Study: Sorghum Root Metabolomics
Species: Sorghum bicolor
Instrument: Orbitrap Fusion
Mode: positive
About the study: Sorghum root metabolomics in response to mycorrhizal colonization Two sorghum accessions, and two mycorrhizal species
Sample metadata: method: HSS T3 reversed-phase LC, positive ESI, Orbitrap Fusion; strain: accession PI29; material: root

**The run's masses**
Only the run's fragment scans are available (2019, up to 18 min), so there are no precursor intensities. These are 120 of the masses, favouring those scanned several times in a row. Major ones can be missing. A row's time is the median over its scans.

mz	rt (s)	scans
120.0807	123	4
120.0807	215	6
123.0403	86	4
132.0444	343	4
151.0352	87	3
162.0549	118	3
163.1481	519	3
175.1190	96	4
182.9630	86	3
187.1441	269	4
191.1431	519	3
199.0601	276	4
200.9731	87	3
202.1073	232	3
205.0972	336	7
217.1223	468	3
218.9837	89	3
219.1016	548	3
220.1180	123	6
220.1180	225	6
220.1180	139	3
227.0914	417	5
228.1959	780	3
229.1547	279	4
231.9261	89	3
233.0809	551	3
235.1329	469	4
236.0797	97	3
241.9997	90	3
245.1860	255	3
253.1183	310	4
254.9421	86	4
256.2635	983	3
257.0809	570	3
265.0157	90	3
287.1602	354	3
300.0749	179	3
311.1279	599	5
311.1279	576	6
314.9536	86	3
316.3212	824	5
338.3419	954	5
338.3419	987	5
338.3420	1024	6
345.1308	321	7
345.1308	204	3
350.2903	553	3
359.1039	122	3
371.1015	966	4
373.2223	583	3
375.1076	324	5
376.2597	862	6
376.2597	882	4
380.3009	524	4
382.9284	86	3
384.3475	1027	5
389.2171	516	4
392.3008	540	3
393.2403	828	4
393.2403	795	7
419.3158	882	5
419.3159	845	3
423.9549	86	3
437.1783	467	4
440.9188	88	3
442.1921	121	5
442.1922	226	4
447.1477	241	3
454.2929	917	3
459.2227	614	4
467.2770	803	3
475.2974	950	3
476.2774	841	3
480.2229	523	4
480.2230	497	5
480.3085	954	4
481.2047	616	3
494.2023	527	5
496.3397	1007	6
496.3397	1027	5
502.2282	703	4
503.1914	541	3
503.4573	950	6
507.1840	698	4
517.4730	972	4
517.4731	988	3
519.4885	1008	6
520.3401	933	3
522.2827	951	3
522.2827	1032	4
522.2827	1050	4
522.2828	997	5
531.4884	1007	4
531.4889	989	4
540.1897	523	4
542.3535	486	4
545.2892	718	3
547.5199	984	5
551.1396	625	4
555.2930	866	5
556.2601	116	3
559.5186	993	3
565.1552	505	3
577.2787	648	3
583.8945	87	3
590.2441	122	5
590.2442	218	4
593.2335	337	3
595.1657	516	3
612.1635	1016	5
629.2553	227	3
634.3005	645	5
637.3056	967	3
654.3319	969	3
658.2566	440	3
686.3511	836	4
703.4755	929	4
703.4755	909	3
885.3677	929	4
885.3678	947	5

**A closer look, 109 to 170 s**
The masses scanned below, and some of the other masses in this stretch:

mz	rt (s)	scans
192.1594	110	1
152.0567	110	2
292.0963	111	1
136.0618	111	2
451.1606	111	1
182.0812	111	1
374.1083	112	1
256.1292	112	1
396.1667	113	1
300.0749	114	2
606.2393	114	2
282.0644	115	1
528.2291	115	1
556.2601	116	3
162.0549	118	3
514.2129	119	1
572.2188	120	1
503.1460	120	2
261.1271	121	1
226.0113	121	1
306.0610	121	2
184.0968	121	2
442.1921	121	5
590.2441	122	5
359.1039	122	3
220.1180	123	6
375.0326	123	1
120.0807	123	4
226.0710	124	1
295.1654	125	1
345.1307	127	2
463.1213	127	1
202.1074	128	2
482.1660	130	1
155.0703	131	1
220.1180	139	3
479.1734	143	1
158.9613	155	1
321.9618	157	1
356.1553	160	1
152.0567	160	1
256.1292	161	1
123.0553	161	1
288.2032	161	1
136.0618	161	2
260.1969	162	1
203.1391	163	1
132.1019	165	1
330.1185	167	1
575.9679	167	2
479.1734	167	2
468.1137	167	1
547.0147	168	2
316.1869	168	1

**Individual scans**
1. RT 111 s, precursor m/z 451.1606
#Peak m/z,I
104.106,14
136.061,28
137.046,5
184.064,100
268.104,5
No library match. Formula: undetermined. Small ions: 136.061 C5H6N5+, 104.106 C5H14NO+.

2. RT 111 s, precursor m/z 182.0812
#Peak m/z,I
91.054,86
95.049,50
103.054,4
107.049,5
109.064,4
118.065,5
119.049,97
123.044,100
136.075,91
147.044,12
[M+H]+ of Tyrosine (C9H11NO3); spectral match. C(c1ccc(O)cc1)C(N)C(=O)O.
Annotated peaks:
91.054 C7H7+ benzyl/tropylium
95.049 C6H7O+ from *c1ccc(O)cc1
103.054 C8H7+ loss of CH5NO3
118.065 C8H8N+ loss of CH2O2 + H2O
119.049 C8H7O+ loss of CH5NO2
123.044 C7H7O2+ loss of C2H5NO
136.075 C8H10NO+ tyrosine immonium
147.044 C9H7O2+ loss of H2O + NH3

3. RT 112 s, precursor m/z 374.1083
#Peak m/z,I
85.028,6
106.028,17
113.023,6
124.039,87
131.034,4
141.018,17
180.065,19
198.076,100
C15H20NO10+; most likely C15H19NO10 as [M+H]+. No structure assigned. (p = 0.97).
Annotated peaks:
85.028 C4H5O2+
106.028 C6H4NO+
113.023 C5H5O3+
124.039 C6H6NO2+
141.018 C6H5O4+
180.065 C9H10NO3+
198.076 C9H12NO4+
Possible structures for C15H19NO10 [M+H]+ (probability):
O=C(OCC(O)COC1OC(C(=O)O)C(O)C(O)C1O)c1cccnc1 (in silico), p=0.15
O=C(OCC(CO)OC1OC(C(=O)O)C(O)C(O)C1O)c1cccnc1 (in silico), p=0.06
something else, p=0.79

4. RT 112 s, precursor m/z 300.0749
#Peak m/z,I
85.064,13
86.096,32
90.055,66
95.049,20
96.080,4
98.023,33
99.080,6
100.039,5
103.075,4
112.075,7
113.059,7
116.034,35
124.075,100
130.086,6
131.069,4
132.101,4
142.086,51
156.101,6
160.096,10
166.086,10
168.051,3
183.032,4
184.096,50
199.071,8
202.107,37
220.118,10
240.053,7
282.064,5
C9H18NO8S+; most likely C9H17NO8S as [M+H]+. No structure assigned. (p = 0.99).
Annotated peaks:
85.064 C5H9O+
86.096 C5H12N+
90.055 C3H8NO2+
95.049 C6H7O+
98.023 C4H4NO2+
99.080 C6H11O+
100.039 C4H6NO2+
103.075 C5H11O2+
112.075 C6H10NO+
113.059 C6H9O2+
116.034 C4H6NO3+
124.075 C7H10NO+
130.086 C6H12NO2+
131.069 C6H11O3+
142.086 C7H12NO2+
156.101 C8H14NO2+
160.096 C7H14NO3+
202.107 C9H16NO4+ loss of H2O4S
220.118 C9H18NO5+ loss of SO3
240.053 C7H14NO6S+ loss of C2H4O2
282.064 C9H16NO7S+ loss of H2O
Possible structures for C9H17NO8S [M+H]+ (probability):
CC(C)(COS(=O)(=O)O)C(O)C(=O)NCCC(=O)O (in silico), p=0.14
CC(C)(CO)C(OS(=O)(=O)O)C(=O)NCCC(=O)O (in silico), p=0.04
CC(C)(CO)C(O)C(=O)NCCC(=O)OS(=O)(=O)O, p=0.03
something else, p=0.79

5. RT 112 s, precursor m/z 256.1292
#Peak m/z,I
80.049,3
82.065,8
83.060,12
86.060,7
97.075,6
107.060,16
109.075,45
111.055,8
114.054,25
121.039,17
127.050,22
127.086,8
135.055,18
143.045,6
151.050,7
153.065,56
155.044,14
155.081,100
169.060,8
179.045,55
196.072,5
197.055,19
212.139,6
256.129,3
Best ion formula, uncertain: C11H18N3O4+. (p = 0.74).
Annotated peaks:
82.065 C5H8N+
83.060 C4H7N2+
86.060 C4H8NO+
97.075 C5H9N2+
107.060 C6H7N2+
109.075 C6H9N2+
111.055 C5H7N2O+
114.054 C5H8NO2+
121.039 C6H5N2O+
127.050 C5H7N2O2+
127.086 C6H11N2O+
135.055 C7H7N2O+
143.045 C5H7N2O3+
151.050 C7H7N2O2+
153.065 C7H9N2O2+
155.044 C6H7N2O3+
155.081 C7H11N2O2+
169.060 C7H9N2O3+ loss of C4H9NO
179.045 C8H7N2O3+
196.072 C8H10N3O3+ loss of C3H8O
197.055 C8H9N2O4+ loss of C3H9N
212.139 C10H18N3O2+ loss of CO2
256.129 C11H18N3O4+ precursor

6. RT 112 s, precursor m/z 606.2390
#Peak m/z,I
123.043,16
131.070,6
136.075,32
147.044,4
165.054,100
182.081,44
Best ion formula, uncertain: C26H40NO15+. (p = 0.79).
Annotated peaks:
123.043 C7H7O2+
131.070 C6H11O3+
136.075 C8H10NO+
147.044 C9H7O2+
165.054 C9H9O3+
182.081 C9H12NO3+

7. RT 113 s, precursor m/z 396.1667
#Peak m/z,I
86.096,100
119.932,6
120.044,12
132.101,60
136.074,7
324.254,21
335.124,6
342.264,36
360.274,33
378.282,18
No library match. Formula: undetermined. Small ions: 132.101 C6H14NO2+, 86.096 C5H12N+.

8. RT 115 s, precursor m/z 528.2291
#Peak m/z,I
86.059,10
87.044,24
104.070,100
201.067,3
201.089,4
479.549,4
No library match. Tentative formulas, best first: C29H35N3NaO3S+ 0.12. Small ions: 104.070 C4H10NO2+, 87.044 C4H7O2+, 86.059 C4H8NO+.

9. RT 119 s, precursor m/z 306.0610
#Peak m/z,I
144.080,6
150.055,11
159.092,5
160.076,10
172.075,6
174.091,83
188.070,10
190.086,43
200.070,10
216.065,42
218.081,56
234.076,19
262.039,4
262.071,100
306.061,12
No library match. Formula: undetermined. Precursor loses CO2 to 262.071. Small ions: 144.080 C10H10N+.

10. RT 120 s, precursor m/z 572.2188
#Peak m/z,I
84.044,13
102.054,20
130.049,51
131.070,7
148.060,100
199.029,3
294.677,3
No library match. Formula: undetermined. Small ions: 148.060 C5H10NO4+, 131.070 C6H11O3+, 130.049 C5H8NO3+, 102.054 C4H8NO2+, 84.044 C4H6NO+.

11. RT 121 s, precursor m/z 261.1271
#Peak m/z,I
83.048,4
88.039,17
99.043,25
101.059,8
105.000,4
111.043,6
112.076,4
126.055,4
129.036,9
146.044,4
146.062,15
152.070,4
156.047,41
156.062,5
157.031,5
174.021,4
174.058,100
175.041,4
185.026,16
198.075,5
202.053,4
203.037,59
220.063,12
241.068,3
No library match. Formula: undetermined. Small ions: 111.043 C6H7O2+, 101.059 C5H9O2+, 99.043 C5H7O2+, 88.039 C3H6NO2+.

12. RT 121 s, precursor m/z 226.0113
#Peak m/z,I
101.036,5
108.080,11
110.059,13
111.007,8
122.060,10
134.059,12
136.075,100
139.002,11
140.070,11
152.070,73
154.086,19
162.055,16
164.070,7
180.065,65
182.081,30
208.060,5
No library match. Formula: undetermined. Small ions: 111.007 C5H3O3+.

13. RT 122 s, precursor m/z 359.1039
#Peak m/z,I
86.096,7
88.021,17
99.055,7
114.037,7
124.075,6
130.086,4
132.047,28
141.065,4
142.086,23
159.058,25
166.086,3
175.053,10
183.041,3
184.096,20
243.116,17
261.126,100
Likely Phosphopantetheine, CC(C)(COP(=O)(O)O)C(O)C(=O)NCCC(=O)NCCS (C11H23N2O7PS, [M+H]+). (p = 0.79).
Annotated peaks:
86.096 C5H12N+
88.021 C3H6NS+
99.055 C4H7N2O+
114.037 C5H8NS+
124.075 C7H10NO+
130.086 C6H12NO2+
132.047 C5H10NOS+ from *CCC(=O)NCCS
142.086 C7H12NO2+
159.058 C6H11N2OS+
175.053 C6H11N2O2S+ from *C(=O)NCCC(=O)NCCS
184.096 C9H14NO3+
261.126 C11H21N2O3S+ from *CC(C)(C)C(O)C(=O)NCCC(=O)NCCS
Possible structures for C11H23N2O7PS [M+H]+ (probability):
Phosphopantetheine, CC(C)(COP(=O)(O)O)C(O)C(=O)NCCC(=O)NCCS, p=0.79
something else, p=0.21

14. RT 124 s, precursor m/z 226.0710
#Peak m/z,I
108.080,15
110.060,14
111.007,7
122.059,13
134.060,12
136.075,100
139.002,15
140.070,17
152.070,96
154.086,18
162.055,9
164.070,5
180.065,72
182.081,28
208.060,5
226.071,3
C10H12NO5+; most likely C10H11NO5 as [M+H]+. No structure assigned. (p = 0.90).
Annotated peaks:
108.080 C7H10N+
110.060 C6H8NO+
111.007 C5H3O3+
122.059 C7H8NO+
134.060 C8H8NO+ loss of C2H4O4
136.075 C8H10NO+ loss of C2H2O4
140.070 C7H10NO2+ loss of C3H2O3
152.070 C8H10NO2+ loss of C2H2O3
154.086 C8H12NO2+ loss of C2O3
162.055 C9H8NO2+ loss of CH2O2 + H2O
164.070 C9H10NO2+ loss of CH2O3
180.065 C9H10NO3+ loss of CH2O2
182.081 C9H12NO3+ loss of CO2
208.060 C10H10NO4+ loss of H2O
226.071 C10H12NO5+ precursor

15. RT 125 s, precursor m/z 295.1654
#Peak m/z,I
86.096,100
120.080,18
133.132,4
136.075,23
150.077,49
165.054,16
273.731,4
[M+H]+ of C15H22N2O4; probably H-Leu-Tyr-OH, CC(C)CC(N)C(=O)NC(Cc1ccc(O)cc1)C(=O)O or a near isomer. (p = 0.84).
Annotated peaks:
86.096 C5H12N+
120.080 C8H10N+
136.075 C8H10NO+
165.054 C9H9O3+
Possible structures for C15H22N2O4 [M+H]+ (probability):
H-Leu-Tyr-OH, CC(C)CC(N)C(=O)NC(Cc1ccc(O)cc1)C(=O)O, p=0.31
Ile-Tyr, CCC(C)C(N)C(=O)NC(Cc1ccc(O)cc1)C(=O)O, p=0.11
something else, p=0.58

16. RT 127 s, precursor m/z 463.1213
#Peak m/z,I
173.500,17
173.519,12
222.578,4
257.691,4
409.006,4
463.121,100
Composition C17H28KO12+; not identified further. This ion alone may not settle the call.

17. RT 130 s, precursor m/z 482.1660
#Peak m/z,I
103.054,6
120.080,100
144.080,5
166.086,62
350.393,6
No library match. Tentative formulas, best first: C22H28NO11+ 0.85. Top candidate: [M+NH4]+ of C22H24O11. If C22H28NO11+: assigned product ions: 166.086 C9H12NO2+, 103.054 C8H7+.

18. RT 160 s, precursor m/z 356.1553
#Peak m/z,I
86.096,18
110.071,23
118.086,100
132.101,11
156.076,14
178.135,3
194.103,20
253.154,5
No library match. Formula: undetermined. Small ions: 156.076 C6H10N3O2+, 132.101 C6H14NO2+, 118.086 C5H12NO2+, 110.071 C5H8N3+, 86.096 C5H12N+.

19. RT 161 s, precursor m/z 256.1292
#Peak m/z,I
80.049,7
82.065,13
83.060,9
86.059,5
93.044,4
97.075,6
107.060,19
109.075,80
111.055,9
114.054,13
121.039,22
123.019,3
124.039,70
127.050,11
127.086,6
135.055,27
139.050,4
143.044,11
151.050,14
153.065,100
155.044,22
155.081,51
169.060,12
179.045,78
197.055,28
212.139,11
Best ion formula, uncertain: C11H18N3O4+. (p = 0.74).
Annotated peaks:
80.049 C5H6N+
82.065 C5H8N+
83.060 C4H7N2+
86.059 C4H8NO+
93.044 C5H5N2+
97.075 C5H9N2+
107.060 C6H7N2+
109.075 C6H9N2+
111.055 C5H7N2O+
114.054 C5H8NO2+
121.039 C6H5N2O+
124.039 C6H6NO2+
127.050 C5H7N2O2+
127.086 C6H11N2O+
135.055 C7H7N2O+
139.050 C6H7N2O2+
143.044 C5H7N2O3+
151.050 C7H7N2O2+
153.065 C7H9N2O2+
155.044 C6H7N2O3+
155.081 C7H11N2O2+
169.060 C7H9N2O3+ loss of C4H9NO
179.045 C8H7N2O3+
197.055 C8H9N2O4+ loss of C3H9N
212.139 C10H18N3O2+ loss of CO2

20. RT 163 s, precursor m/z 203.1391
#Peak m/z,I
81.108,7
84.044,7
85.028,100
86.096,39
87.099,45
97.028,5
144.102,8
Best ion formula, uncertain: C9H19N2O3+. (p = 0.73).
Annotated peaks:
84.044 C4H6NO+
85.028 C4H5O2+
86.096 C5H12N+
97.028 C5H5O2+
144.102 C7H14NO2+ loss of C2H5NO

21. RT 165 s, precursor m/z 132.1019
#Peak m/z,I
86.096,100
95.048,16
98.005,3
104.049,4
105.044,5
C6H14NO2+; most likely C6H13NO2 as [M+H]+. No structure assigned. A better scan would help confirm this. (p = 0.91).
Annotated peaks:
86.096 C5H12N+ loss of CH2O2
Possible structures for C6H13NO2 [M+H]+ (probability):
Isoleucine, CCC(C)C(N)C(=O)O, p=0.23
Leucine, CC(C)CC(N)C(=O)O, p=0.03
something else, p=0.74

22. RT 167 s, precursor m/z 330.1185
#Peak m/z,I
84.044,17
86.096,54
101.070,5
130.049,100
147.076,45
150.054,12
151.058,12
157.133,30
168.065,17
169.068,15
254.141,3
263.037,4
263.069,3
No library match. Formula: undetermined. Precursor loses C6H10O5 to 168.065, C6H12O6 to 150.054. Small ions: 168.065 C8H10NO3+, 147.076 C5H11N2O3+, 130.049 C5H8NO3+, 101.070 C4H9N2O+, 86.096 C5H12N+, 84.044 C4H6NO+.

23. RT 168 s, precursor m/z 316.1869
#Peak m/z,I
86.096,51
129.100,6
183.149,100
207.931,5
C14H26N3O5+; most likely C14H25N3O5 as [M+H]+. No structure assigned. (p = 0.73).
Annotated peaks:
86.096 C5H12N+
183.149 C10H19N2O+
Possible structures for C14H25N3O5 [M+H]+ (probability):
Pro-Ile-Ser, CCC(C)C(NC(=O)C1CCCN1)C(=O)NC(CO)C(=O)O, p=0.27
Leu-Pro-Ser, CC(C)CC(N)C(=O)N1CCCC1C(=O)NC(CO)C(=O)O, p=0.03
something else, p=0.70

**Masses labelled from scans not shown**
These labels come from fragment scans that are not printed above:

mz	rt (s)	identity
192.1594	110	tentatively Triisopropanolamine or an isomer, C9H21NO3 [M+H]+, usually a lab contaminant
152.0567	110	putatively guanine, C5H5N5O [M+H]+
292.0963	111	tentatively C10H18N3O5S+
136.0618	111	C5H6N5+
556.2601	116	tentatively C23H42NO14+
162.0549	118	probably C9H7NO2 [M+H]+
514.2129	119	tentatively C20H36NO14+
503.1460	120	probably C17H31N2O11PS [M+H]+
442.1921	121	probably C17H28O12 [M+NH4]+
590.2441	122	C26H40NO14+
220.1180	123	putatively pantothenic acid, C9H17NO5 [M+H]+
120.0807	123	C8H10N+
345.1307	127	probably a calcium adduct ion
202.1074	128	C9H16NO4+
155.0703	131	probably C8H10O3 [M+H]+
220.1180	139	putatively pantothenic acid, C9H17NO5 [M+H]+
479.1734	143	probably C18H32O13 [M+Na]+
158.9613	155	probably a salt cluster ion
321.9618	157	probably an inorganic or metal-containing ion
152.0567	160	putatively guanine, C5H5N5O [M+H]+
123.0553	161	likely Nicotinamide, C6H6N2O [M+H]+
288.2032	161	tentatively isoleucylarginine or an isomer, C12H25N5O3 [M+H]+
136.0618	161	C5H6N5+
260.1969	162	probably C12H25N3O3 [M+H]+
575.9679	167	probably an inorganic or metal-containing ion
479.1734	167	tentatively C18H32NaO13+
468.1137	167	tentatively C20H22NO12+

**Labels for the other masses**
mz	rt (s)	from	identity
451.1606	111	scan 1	unlabelled
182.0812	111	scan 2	putatively Tyrosine, C9H11NO3 [M+H]+
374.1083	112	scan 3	probably C15H19NO10 [M+H]+
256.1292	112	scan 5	tentatively C11H18N3O4+
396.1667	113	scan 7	unlabelled
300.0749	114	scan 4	probably C9H17NO8S [M+H]+
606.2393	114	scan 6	tentatively C26H40NO15+
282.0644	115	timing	probably [M+H-H2O]+ of the molecule that gives 300.0749 (C9H17NO8S)
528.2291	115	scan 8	unlabelled
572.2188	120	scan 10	unlabelled
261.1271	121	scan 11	unlabelled
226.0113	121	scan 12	unlabelled
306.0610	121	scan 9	unlabelled
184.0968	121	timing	probably [M+H-2H2O]+ of the molecule that gives 220.1180 (putatively pantothenic acid)
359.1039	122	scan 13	likely Phosphopantetheine, C11H23N2O7PS [M+H]+
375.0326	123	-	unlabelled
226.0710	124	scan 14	probably C10H11NO5 [M+H]+
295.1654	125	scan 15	likely H-Leu-Tyr-OH or an isomer, C15H22N2O4 [M+H]+
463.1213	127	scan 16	probably C17H28KO12+
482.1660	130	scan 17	unlabelled
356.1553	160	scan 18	unlabelled
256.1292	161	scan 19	tentatively C11H18N3O4+
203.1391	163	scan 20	tentatively C9H19N2O3+
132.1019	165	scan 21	probably C6H13NO2 [M+H]+
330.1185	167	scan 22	unlabelled
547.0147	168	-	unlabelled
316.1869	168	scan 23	probably C14H25N3O5 [M+H]+

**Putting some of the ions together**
- At 114 s, 2 masses probably come from one molecule, C9H17NO8S: 300.0749 [M+H]+ and 282.0644 [M+H-H2O]+.
- At 123 s, 2 masses probably come from one molecule, putatively pantothenic acid (C9H17NO5): 220.1180 [M+H]+ and 184.0968 [M+H-2H2O]+.